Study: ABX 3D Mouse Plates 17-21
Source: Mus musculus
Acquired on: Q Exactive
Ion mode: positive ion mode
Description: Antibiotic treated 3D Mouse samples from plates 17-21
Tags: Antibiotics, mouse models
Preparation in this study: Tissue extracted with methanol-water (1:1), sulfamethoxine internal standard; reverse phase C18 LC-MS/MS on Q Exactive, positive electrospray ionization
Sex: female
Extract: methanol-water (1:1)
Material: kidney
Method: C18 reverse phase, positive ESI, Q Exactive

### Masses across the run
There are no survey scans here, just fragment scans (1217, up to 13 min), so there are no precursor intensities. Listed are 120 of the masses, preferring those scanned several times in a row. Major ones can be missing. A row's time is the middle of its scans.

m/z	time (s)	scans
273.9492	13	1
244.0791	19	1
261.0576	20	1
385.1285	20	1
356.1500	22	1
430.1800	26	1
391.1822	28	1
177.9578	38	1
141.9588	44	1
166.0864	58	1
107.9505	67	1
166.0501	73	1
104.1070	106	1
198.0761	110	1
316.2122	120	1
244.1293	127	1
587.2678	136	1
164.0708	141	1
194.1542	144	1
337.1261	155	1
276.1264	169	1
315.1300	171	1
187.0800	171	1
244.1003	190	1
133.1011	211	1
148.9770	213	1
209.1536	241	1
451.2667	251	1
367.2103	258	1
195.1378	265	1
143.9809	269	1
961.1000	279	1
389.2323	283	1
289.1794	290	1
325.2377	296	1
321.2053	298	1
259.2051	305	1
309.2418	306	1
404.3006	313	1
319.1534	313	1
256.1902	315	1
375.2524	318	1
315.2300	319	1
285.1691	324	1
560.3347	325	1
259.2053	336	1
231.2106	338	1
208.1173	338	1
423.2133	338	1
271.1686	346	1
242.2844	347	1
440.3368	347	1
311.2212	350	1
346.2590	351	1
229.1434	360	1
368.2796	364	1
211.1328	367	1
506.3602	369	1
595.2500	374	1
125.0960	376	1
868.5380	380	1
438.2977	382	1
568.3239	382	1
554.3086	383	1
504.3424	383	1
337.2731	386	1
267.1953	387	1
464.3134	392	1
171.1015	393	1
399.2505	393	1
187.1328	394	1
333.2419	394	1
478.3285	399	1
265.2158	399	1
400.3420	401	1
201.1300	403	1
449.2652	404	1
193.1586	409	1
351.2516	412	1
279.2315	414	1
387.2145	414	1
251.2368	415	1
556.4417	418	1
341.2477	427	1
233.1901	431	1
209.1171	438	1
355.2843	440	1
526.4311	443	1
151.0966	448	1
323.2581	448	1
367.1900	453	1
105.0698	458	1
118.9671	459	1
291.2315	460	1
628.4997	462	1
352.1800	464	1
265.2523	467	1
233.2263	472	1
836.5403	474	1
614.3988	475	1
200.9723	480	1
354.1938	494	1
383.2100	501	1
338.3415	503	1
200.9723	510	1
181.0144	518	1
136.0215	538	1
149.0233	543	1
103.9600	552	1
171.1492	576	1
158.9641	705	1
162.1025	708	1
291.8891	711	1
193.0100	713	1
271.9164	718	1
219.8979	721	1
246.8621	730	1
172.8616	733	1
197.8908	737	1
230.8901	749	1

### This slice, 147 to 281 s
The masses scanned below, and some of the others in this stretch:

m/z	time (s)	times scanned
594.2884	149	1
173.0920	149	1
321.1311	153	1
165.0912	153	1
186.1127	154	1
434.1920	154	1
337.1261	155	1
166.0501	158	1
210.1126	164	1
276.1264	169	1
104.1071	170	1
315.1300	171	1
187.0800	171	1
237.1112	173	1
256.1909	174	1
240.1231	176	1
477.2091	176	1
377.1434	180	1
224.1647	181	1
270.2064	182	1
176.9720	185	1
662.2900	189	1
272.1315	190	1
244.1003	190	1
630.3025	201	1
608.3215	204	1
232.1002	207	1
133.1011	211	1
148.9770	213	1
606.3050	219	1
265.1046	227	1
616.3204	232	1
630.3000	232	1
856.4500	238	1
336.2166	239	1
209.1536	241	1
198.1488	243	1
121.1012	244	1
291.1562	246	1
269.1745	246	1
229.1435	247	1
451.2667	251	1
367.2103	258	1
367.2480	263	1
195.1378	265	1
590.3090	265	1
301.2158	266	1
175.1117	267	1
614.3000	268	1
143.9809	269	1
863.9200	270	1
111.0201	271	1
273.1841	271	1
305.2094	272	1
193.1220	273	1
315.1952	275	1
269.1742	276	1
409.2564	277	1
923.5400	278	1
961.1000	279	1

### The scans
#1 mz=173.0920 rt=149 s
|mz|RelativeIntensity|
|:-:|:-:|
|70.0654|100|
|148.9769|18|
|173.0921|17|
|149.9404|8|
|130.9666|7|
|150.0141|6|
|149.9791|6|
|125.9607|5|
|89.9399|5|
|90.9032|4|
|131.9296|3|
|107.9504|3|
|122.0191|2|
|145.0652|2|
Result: Ion C7H13N2O3+, likely [M+H]+ of C7H12N2O3; structure open. Estimated probability 0.96. Class: Carboxylic acids and derivatives.
Ranked candidates for C7H12N2O3 [M+H]+: H-pro-gly-oh, O=C(O)CNC(=O)C1CCCN1, p=0.16; none of these, p=0.84
Fragment ions: 70.0654: C4H8N+; 173.0921: precursor

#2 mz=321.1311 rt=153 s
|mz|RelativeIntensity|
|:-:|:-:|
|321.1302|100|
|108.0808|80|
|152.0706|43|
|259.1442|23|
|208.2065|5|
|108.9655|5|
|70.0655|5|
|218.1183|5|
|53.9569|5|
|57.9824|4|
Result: Small ions: 152.0706 C8H10NO2+, 108.0808 C7H10N+, 70.0655 C4H8N+.

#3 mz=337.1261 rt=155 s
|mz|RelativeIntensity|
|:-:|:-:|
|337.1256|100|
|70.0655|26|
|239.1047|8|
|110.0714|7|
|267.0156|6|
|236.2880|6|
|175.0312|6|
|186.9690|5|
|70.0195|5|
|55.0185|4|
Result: Small ions: 110.0714 C5H8N3+, 70.0655 C4H8N+, 55.0185 C3H3O+. Possible markers: 110.0714 (histidine immonium), 70.0655 (proline immonium).

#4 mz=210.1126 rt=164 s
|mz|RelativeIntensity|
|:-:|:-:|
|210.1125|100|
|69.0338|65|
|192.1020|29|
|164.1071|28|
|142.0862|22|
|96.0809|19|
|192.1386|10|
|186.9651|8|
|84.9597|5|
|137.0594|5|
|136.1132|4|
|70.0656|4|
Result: Composition C11H16NO3+; not identified further. Estimated probability 0.99.
Fragment ions: 69.0338: C4H5O+; 70.0656: C4H8N+; 96.0809: C6H10N+; 137.0594: C8H9O2+; 142.0862: C7H12NO2+; 164.1071: C10H14NO+; 192.1020: C11H14NO2+; 210.1125: precursor

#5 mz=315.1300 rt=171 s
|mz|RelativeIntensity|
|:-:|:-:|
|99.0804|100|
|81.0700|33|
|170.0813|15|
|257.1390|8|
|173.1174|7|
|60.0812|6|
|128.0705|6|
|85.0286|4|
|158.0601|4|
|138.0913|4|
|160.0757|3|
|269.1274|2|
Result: Ranked ion formulas (unconfirmed): C12H19N4O6+ 0.86. Top candidate: [M+H]+ of C12H18N4O6. If C12H19N4O6+: peaks explained: 173.1174 C9H17O3+, 170.0813 C8H12NO3+, 128.0705 C6H10NO2+, 99.0804 C6H11O+, 81.0700 C6H9+, 60.0812 C3H10N+.

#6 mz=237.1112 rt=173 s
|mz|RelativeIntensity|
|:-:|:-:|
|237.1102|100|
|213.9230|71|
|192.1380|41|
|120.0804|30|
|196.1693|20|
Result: Likely inorganic or metal-containing ion. This scan alone may not settle the call. Estimated probability 0.75.

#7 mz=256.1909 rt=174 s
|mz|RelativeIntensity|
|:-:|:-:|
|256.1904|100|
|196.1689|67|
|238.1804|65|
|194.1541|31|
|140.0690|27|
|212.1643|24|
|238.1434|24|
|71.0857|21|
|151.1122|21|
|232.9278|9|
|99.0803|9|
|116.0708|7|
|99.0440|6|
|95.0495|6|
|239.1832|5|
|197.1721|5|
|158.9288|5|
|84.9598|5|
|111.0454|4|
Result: Composition C14H26NO3+; not identified further. Estimated probability 0.93.
Ranked candidates for C14H25NO3 [M+H]+: CCCCCC(O)C=CCN1CCCC1C(=O)O, p=0.15; none of these, p=0.85
Fragment ions: 71.0857: C5H11+; 95.0495: C6H7O+; 99.0440: C5H7O2+; 99.0803: C6H11O+; 116.0708: C5H10NO2+; 151.1122: C10H15O+; 194.1541: C12H20NO+; 196.1689: C12H22NO+; 212.1643: C12H22NO2+; 238.1804: C14H24NO2+; 256.1904: precursor

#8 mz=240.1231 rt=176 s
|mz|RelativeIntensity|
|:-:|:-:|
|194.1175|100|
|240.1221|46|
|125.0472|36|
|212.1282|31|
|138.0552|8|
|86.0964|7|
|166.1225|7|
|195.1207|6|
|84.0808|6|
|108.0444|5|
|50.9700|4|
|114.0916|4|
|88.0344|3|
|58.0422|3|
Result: Ion C12H18NO4+, likely [M+H]+ of C12H17NO4; structure open. Estimated probability 0.96.
Ranked candidates for C12H17NO4 [M+H]+: CC(C)CC(Nc1ccc(O)c(O)c1)C(=O)O (in silico), p=0.16; none of these, p=0.84
Fragment ions: 84.0808: C5H10N+; 86.0964: C5H12N+; 108.0444: C6H6NO+; 125.0472: C6H7NO2+•; 138.0552: C7H8NO2+; 166.1225: C10H16NO+; 194.1175: C11H16NO2+; 212.1282: C11H18NO3+; 240.1221: precursor

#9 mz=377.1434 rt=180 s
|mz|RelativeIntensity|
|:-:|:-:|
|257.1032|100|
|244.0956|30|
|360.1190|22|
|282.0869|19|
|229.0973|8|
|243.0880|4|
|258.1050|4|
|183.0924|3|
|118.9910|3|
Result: [M+H]+ of C17H20N4O6, probably Riboflavin, Cc1cc2nc3c(=O)[nH]c(=O)nc-3n(CC(O)C(O)C(O)CO)c2cc1C. Estimated probability 0.80. Class: Pteridines and derivatives.
Ranked candidates for C17H20N4O6 [M+H]+: Riboflavin, Cc1cc2nc3c(=O)[nH]c(=O)nc-3n(CC(O)C(O)C(O)CO)c2cc1C, p=0.80; none of these, p=0.20
Fragment ions: 229.0973: C13H13N2O2+; 243.0880: C12H11N4O2+ (piece *n1c2nc(=O)[nH]c(=O)c-2nc2cc(C)c(C)cc21); 244.0956: C12H12N4O2+•; 257.1032: C13H13N4O2+ (piece *Cn1c2nc(=O)[nH]c(=O)c-2nc2cc(C)c(C)cc21); 282.0869: C15H12N3O3+; 360.1190: C17H18N3O6+

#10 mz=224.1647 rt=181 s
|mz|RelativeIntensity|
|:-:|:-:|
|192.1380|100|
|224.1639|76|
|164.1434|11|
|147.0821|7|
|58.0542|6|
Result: Ion C13H22NO2+, likely [M+H]+ of C13H21NO2; structure open. Estimated probability 0.79.
Ranked candidates: methyl 1-piperidin-3-ylbicyclo[2.1.1]hexane-5-carboxylate, COC(=O)C1C2CCC1(C1CCCNC1)C2 as [M+H]+, p=0.33; CCCCCCC1C(=NO)CCC1C(=O)OC as [M+H-H2O]+, p=0.04; none of these, p=0.63
Fragment ions: 164.1434: C11H18N+; 192.1380: C12H18NO+; 224.1639: precursor

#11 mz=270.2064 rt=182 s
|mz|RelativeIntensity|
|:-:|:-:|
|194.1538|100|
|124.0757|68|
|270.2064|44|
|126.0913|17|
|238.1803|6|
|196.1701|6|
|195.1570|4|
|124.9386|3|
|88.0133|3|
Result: Ion formula probably C15H28NO3+. Estimated probability 0.56.
Fragment ions: 124.0757: C7H10NO+; 126.0913: C7H12NO+; 194.1538: C12H20NO+; 196.1701: C12H22NO+; 238.1803: C14H24NO2+; 270.2064: precursor

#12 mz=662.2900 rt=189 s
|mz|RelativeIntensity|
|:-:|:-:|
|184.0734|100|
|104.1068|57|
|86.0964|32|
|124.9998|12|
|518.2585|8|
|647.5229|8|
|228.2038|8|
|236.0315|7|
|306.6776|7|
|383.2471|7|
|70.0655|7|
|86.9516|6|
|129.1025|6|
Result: Small ions: 129.1025 C6H13N2O+, 104.1068 C5H14NO+, 86.0964 C5H12N+, 70.0655 C4H8N+. Possible markers: 104.1068 (choline).

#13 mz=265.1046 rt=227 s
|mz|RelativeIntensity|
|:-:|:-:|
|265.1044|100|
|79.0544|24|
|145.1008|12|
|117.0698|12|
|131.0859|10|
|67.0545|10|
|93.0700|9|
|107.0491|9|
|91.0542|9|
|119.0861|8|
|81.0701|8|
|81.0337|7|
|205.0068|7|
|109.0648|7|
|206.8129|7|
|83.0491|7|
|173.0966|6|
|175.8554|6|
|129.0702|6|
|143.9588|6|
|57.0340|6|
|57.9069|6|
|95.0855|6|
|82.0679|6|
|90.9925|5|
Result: Ion formula probably C12H18NaO5+. Estimated probability 0.57.
Fragment ions: 57.0340: C3H5O+; 67.0545: C5H7+; 79.0544: C6H7+; 81.0337: C5H5O+; 81.0701: C6H9+; 83.0491: C5H7O+; 91.0542: C7H7+; 93.0700: C7H9+; 95.0855: C7H11+; 107.0491: C7H7O+; 109.0648: C7H9O+; 117.0698: C9H9+; 119.0861: C9H11+; 129.0702: C10H9+; 131.0859: C10H11+; 145.1008: C11H13+; 173.0966: C12H13O+; 265.1044: precursor

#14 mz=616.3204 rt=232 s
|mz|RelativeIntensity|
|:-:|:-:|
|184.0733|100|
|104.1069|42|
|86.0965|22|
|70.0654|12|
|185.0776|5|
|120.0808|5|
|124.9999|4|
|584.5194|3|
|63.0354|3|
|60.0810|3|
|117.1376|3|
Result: Tentatively the lipid LPC 22:6;O3 (C30H50NO10P, [M+H]+). Estimated probability 0.65.
Fragment ions: 70.0654: C4H8N+; 86.0965: C5H12N+; 104.1069: C5H14NO+; 120.0808: C8H10N+; 184.0733: C5H15NO4P+

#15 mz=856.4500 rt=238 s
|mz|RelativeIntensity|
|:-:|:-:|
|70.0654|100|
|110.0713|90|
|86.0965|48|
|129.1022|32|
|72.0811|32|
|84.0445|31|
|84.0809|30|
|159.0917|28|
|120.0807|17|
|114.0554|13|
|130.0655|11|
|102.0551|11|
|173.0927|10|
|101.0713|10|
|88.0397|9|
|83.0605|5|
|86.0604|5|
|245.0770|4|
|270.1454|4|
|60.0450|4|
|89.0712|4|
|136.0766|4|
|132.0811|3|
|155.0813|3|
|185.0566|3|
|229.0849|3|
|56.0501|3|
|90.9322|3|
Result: Small ions: 159.0917 C10H11N2+, 130.0655 C9H8N+, 129.1022 C6H13N2O+, 120.0807 C8H10N+, 114.0554 C5H8NO2+, 110.0713 C5H8N3+, 102.0551 C4H8NO2+, 101.0713 C4H9N2O+, 88.0397 C3H6NO2+, 86.0965 C5H12N+, 84.0809 C5H10N+, 84.0445 C4H6NO+, 72.0811 C4H10N+, 70.0654 C4H8N+. Possible markers: 159.0917 (tryptophan immonium), 120.0807 (phenylalanine immonium), 110.0713 (histidine immonium).

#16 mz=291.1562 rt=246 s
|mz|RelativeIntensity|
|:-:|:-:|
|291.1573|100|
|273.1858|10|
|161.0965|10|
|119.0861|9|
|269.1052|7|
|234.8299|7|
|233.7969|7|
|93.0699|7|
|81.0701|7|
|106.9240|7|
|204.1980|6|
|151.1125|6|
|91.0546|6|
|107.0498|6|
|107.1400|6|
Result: Ion formula probably C15H24NaO4+. Estimated probability 0.56.
Fragment ions: 81.0701: C6H9+; 91.0546: C7H7+; 93.0699: C7H9+; 107.0498: C7H7O+; 119.0861: C9H11+; 151.1125: C10H15O+; 161.0965: C11H13O+; 291.1573: precursor

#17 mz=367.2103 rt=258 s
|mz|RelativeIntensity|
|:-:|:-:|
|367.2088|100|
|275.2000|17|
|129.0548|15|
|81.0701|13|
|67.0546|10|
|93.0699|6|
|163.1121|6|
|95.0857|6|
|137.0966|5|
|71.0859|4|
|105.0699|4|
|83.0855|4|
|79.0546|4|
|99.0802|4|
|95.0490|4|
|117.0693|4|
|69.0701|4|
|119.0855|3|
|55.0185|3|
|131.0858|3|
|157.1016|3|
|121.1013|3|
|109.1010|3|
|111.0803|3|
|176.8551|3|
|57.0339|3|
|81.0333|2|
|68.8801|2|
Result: Small ions: 163.1121 C11H15O+, 157.1016 C12H13+, 137.0966 C9H13O+, 131.0858 C10H11+, 129.0548 C6H9O3+, 121.1013 C9H13+, 119.0855 C9H11+, 117.0693 C9H9+, 111.0803 C7H11O+, 109.1010 C8H13+, 105.0699 C8H9+, 99.0802 C6H11O+, 95.0857 C7H11+, 95.0490 C6H7O+, 93.0699 C7H9+, 83.0855 C6H11+, 81.0701 C6H9+, 81.0333 C5H5O+, 79.0546 C6H7+, 71.0859 C5H11+, 69.0701 C5H9+, 67.0546 C5H7+, 57.0339 C3H5O+, 55.0185 C3H3O+.

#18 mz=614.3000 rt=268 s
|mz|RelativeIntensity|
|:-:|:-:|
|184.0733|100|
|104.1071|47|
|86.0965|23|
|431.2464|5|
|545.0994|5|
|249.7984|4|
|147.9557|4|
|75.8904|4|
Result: Small ions: 104.1071 C5H14NO+, 86.0965 C5H12N+. Possible markers: 104.1071 (choline). Ranked ion formulas (unconfirmed): C30H50NO8P2+ 0.17.

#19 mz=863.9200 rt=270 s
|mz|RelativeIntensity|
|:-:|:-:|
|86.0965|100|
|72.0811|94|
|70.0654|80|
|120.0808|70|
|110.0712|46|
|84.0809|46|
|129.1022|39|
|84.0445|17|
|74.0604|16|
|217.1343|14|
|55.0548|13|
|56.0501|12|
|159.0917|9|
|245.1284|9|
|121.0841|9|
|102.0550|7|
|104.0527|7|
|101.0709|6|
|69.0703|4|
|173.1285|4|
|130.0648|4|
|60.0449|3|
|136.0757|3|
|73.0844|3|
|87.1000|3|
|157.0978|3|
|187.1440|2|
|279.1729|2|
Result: Small ions: 159.0917 C10H11N2+, 129.1022 C6H13N2O+, 120.0808 C8H10N+, 110.0712 C5H8N3+, 102.0550 C4H8NO2+, 101.0709 C4H9N2O+, 86.0965 C5H12N+, 84.0809 C5H10N+, 84.0445 C4H6NO+, 74.0604 C3H8NO+, 72.0811 C4H10N+, 70.0654 C4H8N+, 56.0501 C3H6N+, 55.0548 C4H7+. Possible markers: 120.0808 (phenylalanine immonium), 110.0712 (histidine immonium), 86.0965 (leucine or isoleucine immonium).

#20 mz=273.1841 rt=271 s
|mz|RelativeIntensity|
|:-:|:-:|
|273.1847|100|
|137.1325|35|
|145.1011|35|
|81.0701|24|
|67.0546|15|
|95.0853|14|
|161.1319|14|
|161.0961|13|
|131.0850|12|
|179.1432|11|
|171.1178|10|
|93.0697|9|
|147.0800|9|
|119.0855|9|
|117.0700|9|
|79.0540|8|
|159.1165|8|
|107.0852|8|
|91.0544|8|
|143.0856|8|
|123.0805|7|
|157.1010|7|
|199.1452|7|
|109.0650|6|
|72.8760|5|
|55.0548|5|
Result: Ion formula probably C18H25O2+. Estimated probability 0.87.
Fragment ions: 55.0548: C4H7+; 67.0546: C5H7+; 79.0540: C6H7+; 81.0701: C6H9+; 91.0544: C7H7+; 93.0697: C7H9+; 95.0853: C7H11+; 107.0852: C8H11+; 109.0650: C7H9O+; 117.0700: C9H9+; 119.0855: C9H11+; 123.0805: C8H11O+; 131.0850: C10H11+; 137.1325: C10H17+; 143.0856: C11H11+; 145.1011: C11H13+; 147.0800: C10H11O+; 157.1010: C12H13+; 159.1165: C12H15+; 161.0961: C11H13O+; 161.1319: C12H17+; 171.1178: C13H15+; 179.1432: C12H19O+; 273.1847: precursor

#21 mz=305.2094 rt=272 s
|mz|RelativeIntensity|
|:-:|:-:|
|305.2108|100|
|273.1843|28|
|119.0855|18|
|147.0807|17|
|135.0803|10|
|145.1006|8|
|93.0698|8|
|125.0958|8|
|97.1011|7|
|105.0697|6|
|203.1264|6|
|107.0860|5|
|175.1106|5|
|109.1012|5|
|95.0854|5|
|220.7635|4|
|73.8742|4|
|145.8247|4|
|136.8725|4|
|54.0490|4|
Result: Ion formula probably C19H29O3+. This scan alone may not settle the call. Estimated probability 0.82.
Fragment ions: 93.0698: C7H9+; 95.0854: C7H11+; 97.1011: C7H13+; 105.0697: C8H9+; 107.0860: C8H11+; 109.1012: C8H13+; 119.0855: C9H11+; 125.0958: C8H13O+; 135.0803: C9H11O+; 145.1006: C11H13+; 147.0807: C10H11O+; 273.1843: C18H25O2+; 305.2108: precursor

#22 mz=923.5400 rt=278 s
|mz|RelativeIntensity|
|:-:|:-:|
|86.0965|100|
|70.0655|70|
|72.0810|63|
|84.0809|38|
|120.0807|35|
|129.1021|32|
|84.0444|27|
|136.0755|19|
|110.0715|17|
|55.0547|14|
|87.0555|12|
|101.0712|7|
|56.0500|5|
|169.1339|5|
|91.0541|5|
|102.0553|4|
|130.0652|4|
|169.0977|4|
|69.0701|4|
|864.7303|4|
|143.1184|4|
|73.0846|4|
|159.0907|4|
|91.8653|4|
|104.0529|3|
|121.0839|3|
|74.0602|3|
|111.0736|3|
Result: Small ions: 169.1339 C9H17N2O+, 136.0755 C8H10NO+, 129.1021 C6H13N2O+, 120.0807 C8H10N+, 110.0715 C5H8N3+, 101.0712 C4H9N2O+, 87.0555 C3H7N2O+, 86.0965 C5H12N+, 84.0809 C5H10N+, 84.0444 C4H6NO+, 72.0810 C4H10N+, 70.0655 C4H8N+, 56.0500 C3H6N+, 55.0547 C4H7+. Possible markers: 136.0755 (tyrosine immonium), 120.0807 (phenylalanine immonium), 110.0715 (histidine immonium).

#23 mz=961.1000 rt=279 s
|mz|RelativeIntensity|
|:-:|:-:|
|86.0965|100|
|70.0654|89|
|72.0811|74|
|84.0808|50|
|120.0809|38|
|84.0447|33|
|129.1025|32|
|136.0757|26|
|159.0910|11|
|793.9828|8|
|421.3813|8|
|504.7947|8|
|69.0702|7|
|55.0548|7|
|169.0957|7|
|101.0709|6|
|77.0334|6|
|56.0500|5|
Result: Small ions: 159.0910 C10H11N2+, 136.0757 C8H10NO+, 129.1025 C6H13N2O+, 120.0809 C8H10N+, 101.0709 C4H9N2O+, 86.0965 C5H12N+, 84.0808 C5H10N+, 84.0447 C4H6NO+, 72.0811 C4H10N+, 70.0654 C4H8N+, 69.0702 C5H9+, 56.0500 C3H6N+, 55.0548 C4H7+. Possible markers: 136.0757 (tyrosine immonium), 120.0809 (phenylalanine immonium), 86.0965 (leucine or isoleucine immonium).

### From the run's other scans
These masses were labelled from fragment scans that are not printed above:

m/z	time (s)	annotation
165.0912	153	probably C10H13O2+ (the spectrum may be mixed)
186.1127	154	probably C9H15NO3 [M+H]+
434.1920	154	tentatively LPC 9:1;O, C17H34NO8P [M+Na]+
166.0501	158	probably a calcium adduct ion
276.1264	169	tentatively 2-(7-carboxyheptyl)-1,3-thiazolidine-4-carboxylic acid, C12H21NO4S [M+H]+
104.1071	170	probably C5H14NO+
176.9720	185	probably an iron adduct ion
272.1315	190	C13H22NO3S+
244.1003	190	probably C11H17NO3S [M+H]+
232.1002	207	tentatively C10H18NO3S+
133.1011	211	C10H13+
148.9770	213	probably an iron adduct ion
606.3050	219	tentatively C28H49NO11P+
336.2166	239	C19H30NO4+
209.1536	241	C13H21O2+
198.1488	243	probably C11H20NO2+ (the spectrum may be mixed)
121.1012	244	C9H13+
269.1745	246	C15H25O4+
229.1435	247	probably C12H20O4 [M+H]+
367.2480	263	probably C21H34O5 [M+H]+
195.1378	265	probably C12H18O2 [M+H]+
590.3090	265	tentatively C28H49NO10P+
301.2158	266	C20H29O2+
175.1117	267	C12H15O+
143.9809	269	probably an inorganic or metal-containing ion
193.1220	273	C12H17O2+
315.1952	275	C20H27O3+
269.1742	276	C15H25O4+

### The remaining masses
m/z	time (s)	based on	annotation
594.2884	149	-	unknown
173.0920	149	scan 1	probably C7H12N2O3 [M+H]+
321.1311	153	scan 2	unknown
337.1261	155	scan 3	unknown
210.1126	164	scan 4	C11H16NO3+
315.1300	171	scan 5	unknown
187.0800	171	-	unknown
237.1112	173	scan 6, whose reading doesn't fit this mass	unknown
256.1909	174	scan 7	C14H26NO3+
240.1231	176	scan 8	probably C12H17NO4 [M+H]+
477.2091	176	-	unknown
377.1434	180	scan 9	likely Riboflavin, C17H20N4O6 [M+H]+
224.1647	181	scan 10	probably C13H21NO2 [M+H]+
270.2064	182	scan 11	tentatively C15H28NO3+
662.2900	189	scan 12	unknown
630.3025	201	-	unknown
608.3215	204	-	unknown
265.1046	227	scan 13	tentatively C12H18NaO5+
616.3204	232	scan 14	tentatively LPC 22:6;O3, C30H50NO10P [M+H]+
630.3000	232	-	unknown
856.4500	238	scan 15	unknown
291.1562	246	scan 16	tentatively C15H24NaO4+
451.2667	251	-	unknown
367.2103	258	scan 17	unknown
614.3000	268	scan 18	unknown
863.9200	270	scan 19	unknown
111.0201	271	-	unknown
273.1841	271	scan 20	tentatively C18H25O2+
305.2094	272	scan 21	tentatively C19H29O3+
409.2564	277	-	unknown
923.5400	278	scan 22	unknown
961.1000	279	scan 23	unknown